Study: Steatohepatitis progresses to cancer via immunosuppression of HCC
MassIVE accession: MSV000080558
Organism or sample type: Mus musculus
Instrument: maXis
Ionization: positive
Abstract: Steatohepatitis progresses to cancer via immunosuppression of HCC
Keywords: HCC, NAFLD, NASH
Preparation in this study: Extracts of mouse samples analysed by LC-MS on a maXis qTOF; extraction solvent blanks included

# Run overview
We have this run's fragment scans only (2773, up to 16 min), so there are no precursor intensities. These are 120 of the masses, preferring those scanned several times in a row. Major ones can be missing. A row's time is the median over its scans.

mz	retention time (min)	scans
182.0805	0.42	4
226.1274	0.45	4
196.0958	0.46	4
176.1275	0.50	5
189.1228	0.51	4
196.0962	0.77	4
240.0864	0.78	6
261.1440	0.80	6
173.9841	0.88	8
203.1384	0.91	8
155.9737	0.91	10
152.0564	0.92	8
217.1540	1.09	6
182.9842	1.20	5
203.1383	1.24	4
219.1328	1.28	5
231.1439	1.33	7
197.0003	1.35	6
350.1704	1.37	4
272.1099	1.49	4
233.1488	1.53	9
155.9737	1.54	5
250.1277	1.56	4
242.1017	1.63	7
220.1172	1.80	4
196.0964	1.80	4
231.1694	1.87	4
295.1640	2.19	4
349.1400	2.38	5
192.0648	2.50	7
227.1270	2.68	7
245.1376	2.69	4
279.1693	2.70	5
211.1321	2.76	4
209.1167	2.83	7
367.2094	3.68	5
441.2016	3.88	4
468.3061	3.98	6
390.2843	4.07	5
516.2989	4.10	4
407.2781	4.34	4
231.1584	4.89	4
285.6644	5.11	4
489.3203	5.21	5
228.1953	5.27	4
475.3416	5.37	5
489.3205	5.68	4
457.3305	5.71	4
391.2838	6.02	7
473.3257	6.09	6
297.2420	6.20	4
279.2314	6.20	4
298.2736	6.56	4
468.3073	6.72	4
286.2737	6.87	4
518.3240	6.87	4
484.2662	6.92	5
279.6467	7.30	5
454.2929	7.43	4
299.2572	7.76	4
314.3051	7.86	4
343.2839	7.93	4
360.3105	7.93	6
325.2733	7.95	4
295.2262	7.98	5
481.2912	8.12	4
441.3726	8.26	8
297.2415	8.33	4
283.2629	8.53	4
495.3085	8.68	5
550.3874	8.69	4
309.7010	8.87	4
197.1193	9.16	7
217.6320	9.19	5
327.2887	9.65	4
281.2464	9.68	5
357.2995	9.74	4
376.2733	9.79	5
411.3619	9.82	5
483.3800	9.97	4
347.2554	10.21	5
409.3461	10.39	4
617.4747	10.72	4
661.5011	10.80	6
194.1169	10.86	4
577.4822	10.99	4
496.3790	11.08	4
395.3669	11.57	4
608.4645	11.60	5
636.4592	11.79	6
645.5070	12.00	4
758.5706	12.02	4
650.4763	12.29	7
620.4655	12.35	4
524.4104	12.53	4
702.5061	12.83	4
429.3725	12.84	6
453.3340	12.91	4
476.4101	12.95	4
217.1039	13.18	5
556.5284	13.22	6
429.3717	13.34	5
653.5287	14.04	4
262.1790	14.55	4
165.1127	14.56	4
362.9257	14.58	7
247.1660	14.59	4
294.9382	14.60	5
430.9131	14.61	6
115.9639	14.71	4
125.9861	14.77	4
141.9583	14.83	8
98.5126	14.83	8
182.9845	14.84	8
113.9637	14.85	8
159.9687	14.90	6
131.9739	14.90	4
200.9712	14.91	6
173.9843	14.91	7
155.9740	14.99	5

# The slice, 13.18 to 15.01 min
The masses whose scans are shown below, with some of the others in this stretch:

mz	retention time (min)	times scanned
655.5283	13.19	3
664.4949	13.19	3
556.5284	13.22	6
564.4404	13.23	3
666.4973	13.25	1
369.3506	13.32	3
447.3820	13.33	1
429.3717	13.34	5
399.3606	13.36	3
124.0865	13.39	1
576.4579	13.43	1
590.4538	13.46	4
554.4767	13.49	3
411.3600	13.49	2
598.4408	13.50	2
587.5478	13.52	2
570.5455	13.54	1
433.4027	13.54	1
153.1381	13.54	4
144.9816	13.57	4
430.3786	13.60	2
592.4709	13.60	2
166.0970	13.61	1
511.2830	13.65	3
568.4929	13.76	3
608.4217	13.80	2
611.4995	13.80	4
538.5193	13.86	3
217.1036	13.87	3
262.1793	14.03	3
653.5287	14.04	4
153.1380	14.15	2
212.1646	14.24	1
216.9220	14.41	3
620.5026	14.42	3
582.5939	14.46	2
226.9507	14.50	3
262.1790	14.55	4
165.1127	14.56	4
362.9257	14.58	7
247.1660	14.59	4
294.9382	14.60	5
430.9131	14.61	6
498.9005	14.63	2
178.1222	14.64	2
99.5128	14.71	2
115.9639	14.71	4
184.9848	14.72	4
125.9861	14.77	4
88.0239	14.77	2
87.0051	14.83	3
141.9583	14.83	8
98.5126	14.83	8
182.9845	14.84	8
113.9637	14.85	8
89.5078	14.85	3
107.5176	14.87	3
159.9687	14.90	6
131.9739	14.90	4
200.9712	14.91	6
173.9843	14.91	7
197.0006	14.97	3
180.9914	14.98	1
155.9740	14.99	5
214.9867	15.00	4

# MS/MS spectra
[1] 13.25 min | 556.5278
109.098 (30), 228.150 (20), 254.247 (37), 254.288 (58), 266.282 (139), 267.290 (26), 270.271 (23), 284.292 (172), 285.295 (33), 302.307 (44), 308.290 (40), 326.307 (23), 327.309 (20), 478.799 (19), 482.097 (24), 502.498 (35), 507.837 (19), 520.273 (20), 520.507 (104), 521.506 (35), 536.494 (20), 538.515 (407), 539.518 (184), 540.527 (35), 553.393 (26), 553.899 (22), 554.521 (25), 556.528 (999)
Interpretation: A weak lead: Cer 34:0;O3, C34H69NO4, [M+H]+. A better scan would help confirm this.
Peak assignments: 254.247 C16H32NO+; 266.282 C18H36N+; 302.307 C18H40NO2+; 502.498 C34H64NO+; 520.507 C34H66NO2+; 538.515 C34H68NO3+

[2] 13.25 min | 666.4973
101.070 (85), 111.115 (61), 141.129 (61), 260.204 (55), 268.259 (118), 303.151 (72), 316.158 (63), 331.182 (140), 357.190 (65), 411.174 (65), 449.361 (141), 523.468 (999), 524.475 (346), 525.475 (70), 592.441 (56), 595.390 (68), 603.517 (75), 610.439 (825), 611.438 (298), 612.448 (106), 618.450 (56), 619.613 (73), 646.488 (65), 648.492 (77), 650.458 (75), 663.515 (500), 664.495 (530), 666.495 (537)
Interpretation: Fragments with one fitting formula: 101.070 C4H9N2O+.

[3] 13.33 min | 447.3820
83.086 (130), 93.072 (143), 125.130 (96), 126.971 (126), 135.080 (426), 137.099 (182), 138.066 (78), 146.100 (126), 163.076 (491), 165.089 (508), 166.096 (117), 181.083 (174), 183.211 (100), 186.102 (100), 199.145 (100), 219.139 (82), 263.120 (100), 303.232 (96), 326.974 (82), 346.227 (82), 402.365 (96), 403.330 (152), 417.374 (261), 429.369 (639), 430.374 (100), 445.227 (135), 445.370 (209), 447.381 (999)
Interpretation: Composition C29H51O3+; not identified further.

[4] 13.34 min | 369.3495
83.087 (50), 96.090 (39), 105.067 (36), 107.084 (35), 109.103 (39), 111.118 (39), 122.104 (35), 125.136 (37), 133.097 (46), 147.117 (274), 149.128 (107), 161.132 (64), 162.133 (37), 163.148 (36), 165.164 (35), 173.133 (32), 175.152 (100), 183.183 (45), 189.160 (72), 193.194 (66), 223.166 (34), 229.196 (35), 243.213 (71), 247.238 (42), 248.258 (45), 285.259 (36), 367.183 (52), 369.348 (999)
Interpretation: Tentative composition C27H45+.

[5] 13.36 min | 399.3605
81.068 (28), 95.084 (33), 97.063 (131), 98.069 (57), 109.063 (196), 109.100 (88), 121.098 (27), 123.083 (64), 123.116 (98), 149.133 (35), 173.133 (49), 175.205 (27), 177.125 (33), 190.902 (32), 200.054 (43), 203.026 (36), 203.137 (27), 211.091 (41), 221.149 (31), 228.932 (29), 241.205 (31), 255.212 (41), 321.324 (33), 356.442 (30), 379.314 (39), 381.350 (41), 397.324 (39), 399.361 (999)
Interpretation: Composition C28H47O+; not identified further.

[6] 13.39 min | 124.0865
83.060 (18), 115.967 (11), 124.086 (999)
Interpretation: Tentative composition C6H10N3+. A better scan would help confirm this.
Peak assignments: 83.060 C4H7N2+; 124.086 C6H10N3+ precursor

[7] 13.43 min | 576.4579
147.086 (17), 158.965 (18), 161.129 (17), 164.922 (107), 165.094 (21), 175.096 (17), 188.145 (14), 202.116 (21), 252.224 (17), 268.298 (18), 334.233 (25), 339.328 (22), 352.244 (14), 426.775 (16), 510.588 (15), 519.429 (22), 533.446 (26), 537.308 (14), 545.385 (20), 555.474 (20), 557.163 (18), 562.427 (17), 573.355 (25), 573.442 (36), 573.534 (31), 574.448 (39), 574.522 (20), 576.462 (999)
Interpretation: Tentative composition C33H63NNaO5+. This ion alone may not settle the call.

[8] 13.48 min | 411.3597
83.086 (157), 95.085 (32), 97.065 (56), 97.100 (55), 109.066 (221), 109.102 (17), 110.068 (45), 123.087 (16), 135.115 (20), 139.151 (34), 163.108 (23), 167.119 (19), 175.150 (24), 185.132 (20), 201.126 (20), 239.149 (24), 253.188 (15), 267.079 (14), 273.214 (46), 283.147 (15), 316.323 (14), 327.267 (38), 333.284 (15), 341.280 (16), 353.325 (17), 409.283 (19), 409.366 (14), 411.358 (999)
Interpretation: Tentative composition C29H47O+. A better scan would help confirm this.

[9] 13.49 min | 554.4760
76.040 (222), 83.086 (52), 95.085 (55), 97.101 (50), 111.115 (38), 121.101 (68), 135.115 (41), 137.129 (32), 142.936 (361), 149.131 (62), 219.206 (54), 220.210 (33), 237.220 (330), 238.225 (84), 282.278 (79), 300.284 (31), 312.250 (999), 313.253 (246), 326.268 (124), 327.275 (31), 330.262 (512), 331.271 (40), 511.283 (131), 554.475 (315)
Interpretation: C33H64NO5+; most likely C33H63NO5 as [M+H]+. No structure assigned. A better scan would help confirm this.
Peak assignments: 76.040 C2H6NO2+; 83.086 C6H11+; 95.085 C7H11+; 97.101 C7H13+; 121.101 C9H13+; 135.115 C10H15+; 149.131 C11H17+; 237.220 C16H29O+; 282.278 C18H36NO+; 312.250 C18H34NO3+; 326.268 C19H36NO3+; 330.262 C18H36NO4+; 554.475 C33H64NO5+ precursor
Structure candidates for C33H63NO5 [M+H]+, most likely first: Topostin B-553, CCCCCCCCCCCCCC(CC(=O)NCC(=O)O)OC(=O)CCCCCCCCCCCC(C)C 17%; 5-oxo-2-(tetradecanoylamino)-5-tetradecoxypentanoic acid, CCCCCCCCCCCCCCOC(=O)CCC(NC(=O)CCCCCCCCCCCCC)C(=O)O 4%; none of these 79%

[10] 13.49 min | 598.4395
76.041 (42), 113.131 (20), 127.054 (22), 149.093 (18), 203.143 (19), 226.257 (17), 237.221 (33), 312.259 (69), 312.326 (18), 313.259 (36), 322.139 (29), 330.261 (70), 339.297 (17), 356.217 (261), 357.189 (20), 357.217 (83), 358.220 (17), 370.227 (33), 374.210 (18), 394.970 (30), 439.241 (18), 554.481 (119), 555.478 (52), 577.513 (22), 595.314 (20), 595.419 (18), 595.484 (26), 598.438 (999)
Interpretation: Comes out with scan 9, and together they fit one molecule, C33H63NO5, as [M+H]+ there and [M+2Na-H]+ here. Going by this scan only: Fragments with one fitting formula: 127.054 C10H7+, 113.131 C8H17+.

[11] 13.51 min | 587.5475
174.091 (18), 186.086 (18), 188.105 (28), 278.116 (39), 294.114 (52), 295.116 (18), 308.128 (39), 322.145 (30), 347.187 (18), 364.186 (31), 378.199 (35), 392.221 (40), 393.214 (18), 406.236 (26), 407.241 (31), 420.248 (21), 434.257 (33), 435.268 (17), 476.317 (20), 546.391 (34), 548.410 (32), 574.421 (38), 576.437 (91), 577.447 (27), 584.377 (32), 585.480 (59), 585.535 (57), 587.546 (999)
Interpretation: Composition C36H72N2NaO2+; not identified further. This ion alone may not settle the call.

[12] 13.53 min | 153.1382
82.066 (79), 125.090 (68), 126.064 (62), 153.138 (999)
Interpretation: Composition C9H17N2+; not identified further.

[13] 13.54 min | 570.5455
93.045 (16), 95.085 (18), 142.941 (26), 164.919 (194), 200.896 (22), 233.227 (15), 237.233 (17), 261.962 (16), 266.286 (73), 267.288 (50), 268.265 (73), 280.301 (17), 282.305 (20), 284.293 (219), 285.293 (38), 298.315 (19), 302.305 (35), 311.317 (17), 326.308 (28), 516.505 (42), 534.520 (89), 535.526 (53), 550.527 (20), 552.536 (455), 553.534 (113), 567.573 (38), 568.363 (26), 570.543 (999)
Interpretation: A weak lead: Cer 35:0;O3, C35H71NO4, [M+H]+. A better scan would help confirm this.
Peak assignments: 284.293 C18H38NO+; 302.305 C18H40NO2+; 534.520 C35H68NO2+; 552.536 C35H70NO3+; 570.543 C35H72NO4+ precursor

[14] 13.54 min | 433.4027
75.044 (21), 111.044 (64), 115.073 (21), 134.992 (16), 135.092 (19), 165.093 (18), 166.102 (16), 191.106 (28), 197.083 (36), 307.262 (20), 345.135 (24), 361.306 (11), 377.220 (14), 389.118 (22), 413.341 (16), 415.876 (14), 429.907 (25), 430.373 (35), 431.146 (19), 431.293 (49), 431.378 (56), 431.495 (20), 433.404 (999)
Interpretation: Composition C29H53O2+; not identified further. A better scan would help confirm this.

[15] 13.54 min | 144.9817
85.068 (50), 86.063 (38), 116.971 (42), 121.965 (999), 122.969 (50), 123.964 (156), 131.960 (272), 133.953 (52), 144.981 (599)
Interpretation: Reads as inorganic or metal-containing ion.

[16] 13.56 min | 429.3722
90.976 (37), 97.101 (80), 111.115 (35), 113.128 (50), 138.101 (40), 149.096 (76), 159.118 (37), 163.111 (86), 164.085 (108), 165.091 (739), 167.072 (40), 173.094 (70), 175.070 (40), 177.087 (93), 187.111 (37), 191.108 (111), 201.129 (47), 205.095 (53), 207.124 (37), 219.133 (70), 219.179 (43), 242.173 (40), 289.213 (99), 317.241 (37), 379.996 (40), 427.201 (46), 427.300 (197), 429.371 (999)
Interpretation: Composition C29H49O2+; not identified further.
Peak assignments: 97.101 C7H13+; 149.096 C10H13O+; 163.111 C11H15O+; 165.091 C10H13O2+; 187.111 C13H15O+; 191.108 C12H15O2+; 429.371 C29H49O2+ precursor

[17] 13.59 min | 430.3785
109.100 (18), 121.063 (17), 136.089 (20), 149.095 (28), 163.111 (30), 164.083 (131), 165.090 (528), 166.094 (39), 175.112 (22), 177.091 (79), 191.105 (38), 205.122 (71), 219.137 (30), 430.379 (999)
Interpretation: Tentative composition C29H49O2+. The selected precursor is its M+1 isotope peak.

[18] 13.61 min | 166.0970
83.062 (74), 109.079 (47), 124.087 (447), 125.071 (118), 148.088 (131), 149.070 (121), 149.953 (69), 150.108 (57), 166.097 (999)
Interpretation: C8H12N3O+; most likely C8H11N3O as [M+H]+. No structure assigned.
Peak assignments: 124.087 C6H10N3+; 125.071 C6H9N2O+; 149.070 C8H9N2O+; 166.097 C8H12N3O+ precursor
Structure candidates for C8H11N3O [M+H]+, most likely first: CC(=O)Nc1cnc(C)nc1C (in silico) 16%; none of these 84%

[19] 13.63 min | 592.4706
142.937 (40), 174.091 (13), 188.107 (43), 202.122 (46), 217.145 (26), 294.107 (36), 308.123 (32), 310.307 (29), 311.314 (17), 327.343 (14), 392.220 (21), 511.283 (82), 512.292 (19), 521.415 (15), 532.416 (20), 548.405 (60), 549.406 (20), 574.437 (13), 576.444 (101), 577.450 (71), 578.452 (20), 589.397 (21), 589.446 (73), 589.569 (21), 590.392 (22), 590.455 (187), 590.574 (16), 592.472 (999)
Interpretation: Unassigned.

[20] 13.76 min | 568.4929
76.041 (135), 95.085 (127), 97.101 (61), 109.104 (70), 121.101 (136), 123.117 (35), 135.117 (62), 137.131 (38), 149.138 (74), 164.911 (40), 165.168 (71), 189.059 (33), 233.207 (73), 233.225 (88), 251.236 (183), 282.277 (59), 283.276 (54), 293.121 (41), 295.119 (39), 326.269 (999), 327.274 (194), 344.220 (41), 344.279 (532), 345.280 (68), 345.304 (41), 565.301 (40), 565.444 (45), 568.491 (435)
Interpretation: C34H66NO5+; most likely C34H65NO5 as [M+H]+. No structure assigned. Class: Carboxylic acids and derivatives.
Peak assignments: 95.085 C7H11+; 97.101 C7H13+; 121.101 C9H13+; 135.117 C10H15+; 233.225 C17H29+; 251.236 C17H31O+; 282.277 C18H36NO+; 326.269 C19H36NO3+; 344.279 C19H38NO4+; 568.491 C34H66NO5+ precursor
Structure candidates for C34H65NO5 [M+H]+, most likely first: CC(C)CCCCCCCCCCCC(=O)OC(CCCCCCCCCCCC(C)C)CC(=O)NCC(=O)O 49%; CCCCCCCCCCCCCCC(CC(=O)NCC(=O)O)OC(=O)CCCCCCCCCCCC(C)C 9%; none of these 42%

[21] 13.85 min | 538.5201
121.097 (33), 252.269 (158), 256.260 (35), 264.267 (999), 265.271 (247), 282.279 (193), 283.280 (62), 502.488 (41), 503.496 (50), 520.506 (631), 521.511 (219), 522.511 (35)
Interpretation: The fragments point to ceramide: Cer 18:1;O2/16:0, C34H67NO3, [M+H]+.
Peak assignments: 252.269 C17H34N+; 264.267 C18H34N+; 282.279 C18H36NO+; 520.506 C34H66NO2+

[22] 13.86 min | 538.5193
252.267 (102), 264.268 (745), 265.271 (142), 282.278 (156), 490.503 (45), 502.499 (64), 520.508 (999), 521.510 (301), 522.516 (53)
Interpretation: ceramide; Cer 18:1;O2/16:0; C34H67NO3; [M+H]+.
Peak assignments: 252.267 C17H34N+; 264.268 C18H34N+; 282.278 C18H36NO+; 502.499 C34H64NO+; 520.508 C34H66NO2+

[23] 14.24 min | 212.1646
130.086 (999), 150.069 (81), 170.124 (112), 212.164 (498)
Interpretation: C12H22NO2+; most likely C12H21NO2 as [M+H]+. No structure assigned.
Peak assignments: 130.086 C6H12NO2+; 212.164 C12H22NO2+ precursor

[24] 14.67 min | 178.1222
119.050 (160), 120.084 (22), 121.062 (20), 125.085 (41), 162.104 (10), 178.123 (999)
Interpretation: Composition C11H16NO+; not identified further.
Peak assignments: 119.050 C8H7O+; 178.123 C11H16NO+ precursor

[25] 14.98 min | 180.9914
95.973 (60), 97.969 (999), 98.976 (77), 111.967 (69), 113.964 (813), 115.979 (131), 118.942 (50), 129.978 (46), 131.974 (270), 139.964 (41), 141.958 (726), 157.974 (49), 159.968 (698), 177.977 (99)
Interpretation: Reads as inorganic or metal-containing ion.

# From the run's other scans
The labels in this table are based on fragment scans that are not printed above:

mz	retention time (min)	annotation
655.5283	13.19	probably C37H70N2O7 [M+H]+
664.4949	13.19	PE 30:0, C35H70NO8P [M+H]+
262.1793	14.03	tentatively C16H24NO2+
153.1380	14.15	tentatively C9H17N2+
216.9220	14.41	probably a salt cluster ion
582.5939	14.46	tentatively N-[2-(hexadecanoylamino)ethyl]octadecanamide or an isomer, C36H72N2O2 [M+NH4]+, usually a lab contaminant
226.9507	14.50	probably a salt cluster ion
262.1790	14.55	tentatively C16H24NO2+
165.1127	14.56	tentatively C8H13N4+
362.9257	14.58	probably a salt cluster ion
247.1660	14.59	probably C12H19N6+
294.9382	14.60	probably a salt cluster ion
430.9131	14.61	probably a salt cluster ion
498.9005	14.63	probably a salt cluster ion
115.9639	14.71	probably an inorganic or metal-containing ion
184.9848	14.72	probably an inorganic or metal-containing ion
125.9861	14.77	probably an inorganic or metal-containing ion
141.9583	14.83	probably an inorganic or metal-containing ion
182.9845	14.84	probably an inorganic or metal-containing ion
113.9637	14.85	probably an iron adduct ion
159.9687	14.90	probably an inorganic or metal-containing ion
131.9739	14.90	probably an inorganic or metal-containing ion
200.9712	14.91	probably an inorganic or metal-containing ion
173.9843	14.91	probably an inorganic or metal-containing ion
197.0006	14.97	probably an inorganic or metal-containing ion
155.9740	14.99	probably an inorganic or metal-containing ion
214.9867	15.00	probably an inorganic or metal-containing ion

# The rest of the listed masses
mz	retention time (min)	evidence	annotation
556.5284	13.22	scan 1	tentatively Cer 34:0;O3, C34H69NO4 [M+H]+
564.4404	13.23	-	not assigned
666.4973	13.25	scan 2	not assigned
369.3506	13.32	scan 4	tentatively C27H45+
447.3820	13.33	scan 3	probably C29H51O3+
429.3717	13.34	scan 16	C29H49O2+
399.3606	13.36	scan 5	probably C28H47O+
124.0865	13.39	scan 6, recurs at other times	tentatively C6H10N3+ (perhaps background, or a peak's tail)
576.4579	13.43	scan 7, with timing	probably [M+Na]+ of the molecule that gives 554.4767 (C33H63NO5)
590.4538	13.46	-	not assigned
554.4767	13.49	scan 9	probably C33H63NO5 [M+H]+
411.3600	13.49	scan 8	tentatively C29H47O+
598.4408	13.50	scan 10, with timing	probably [M+2Na-H]+ of the molecule that gives 554.4767 (C33H63NO5)
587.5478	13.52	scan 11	probably C36H72N2NaO2+
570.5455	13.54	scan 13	tentatively Cer 35:0;O3, C35H71NO4 [M+H]+
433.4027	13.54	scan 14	probably C29H53O2+
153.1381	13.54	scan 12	probably C9H17N2+
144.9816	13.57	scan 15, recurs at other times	probably an inorganic or metal-containing ion (perhaps background, or a peak's tail)
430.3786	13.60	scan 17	perhaps an isotope peak of C29H49O2+
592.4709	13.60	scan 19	not assigned
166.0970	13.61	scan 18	probably C8H11N3O [M+H]+
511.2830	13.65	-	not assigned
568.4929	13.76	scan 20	probably C34H65NO5 [M+H]+
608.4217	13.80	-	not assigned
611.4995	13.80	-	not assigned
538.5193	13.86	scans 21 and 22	Cer 18:1;O2/16:0, C34H67NO3 [M+H]+
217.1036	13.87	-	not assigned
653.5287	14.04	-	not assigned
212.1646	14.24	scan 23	probably C12H21NO2 [M+H]+
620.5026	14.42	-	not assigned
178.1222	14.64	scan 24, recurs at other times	C11H16NO+ (perhaps background, or a peak's tail)
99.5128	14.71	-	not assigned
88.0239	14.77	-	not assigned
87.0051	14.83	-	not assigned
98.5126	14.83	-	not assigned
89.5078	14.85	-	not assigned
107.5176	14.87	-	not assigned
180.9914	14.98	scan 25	probably an inorganic or metal-containing ion

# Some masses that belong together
- At 13.49 min, 3 masses probably come from one molecule, C33H63NO5: 554.4767 [M+H]+, 576.4579 [M+Na]+ and 598.4408 [M+2Na-H]+.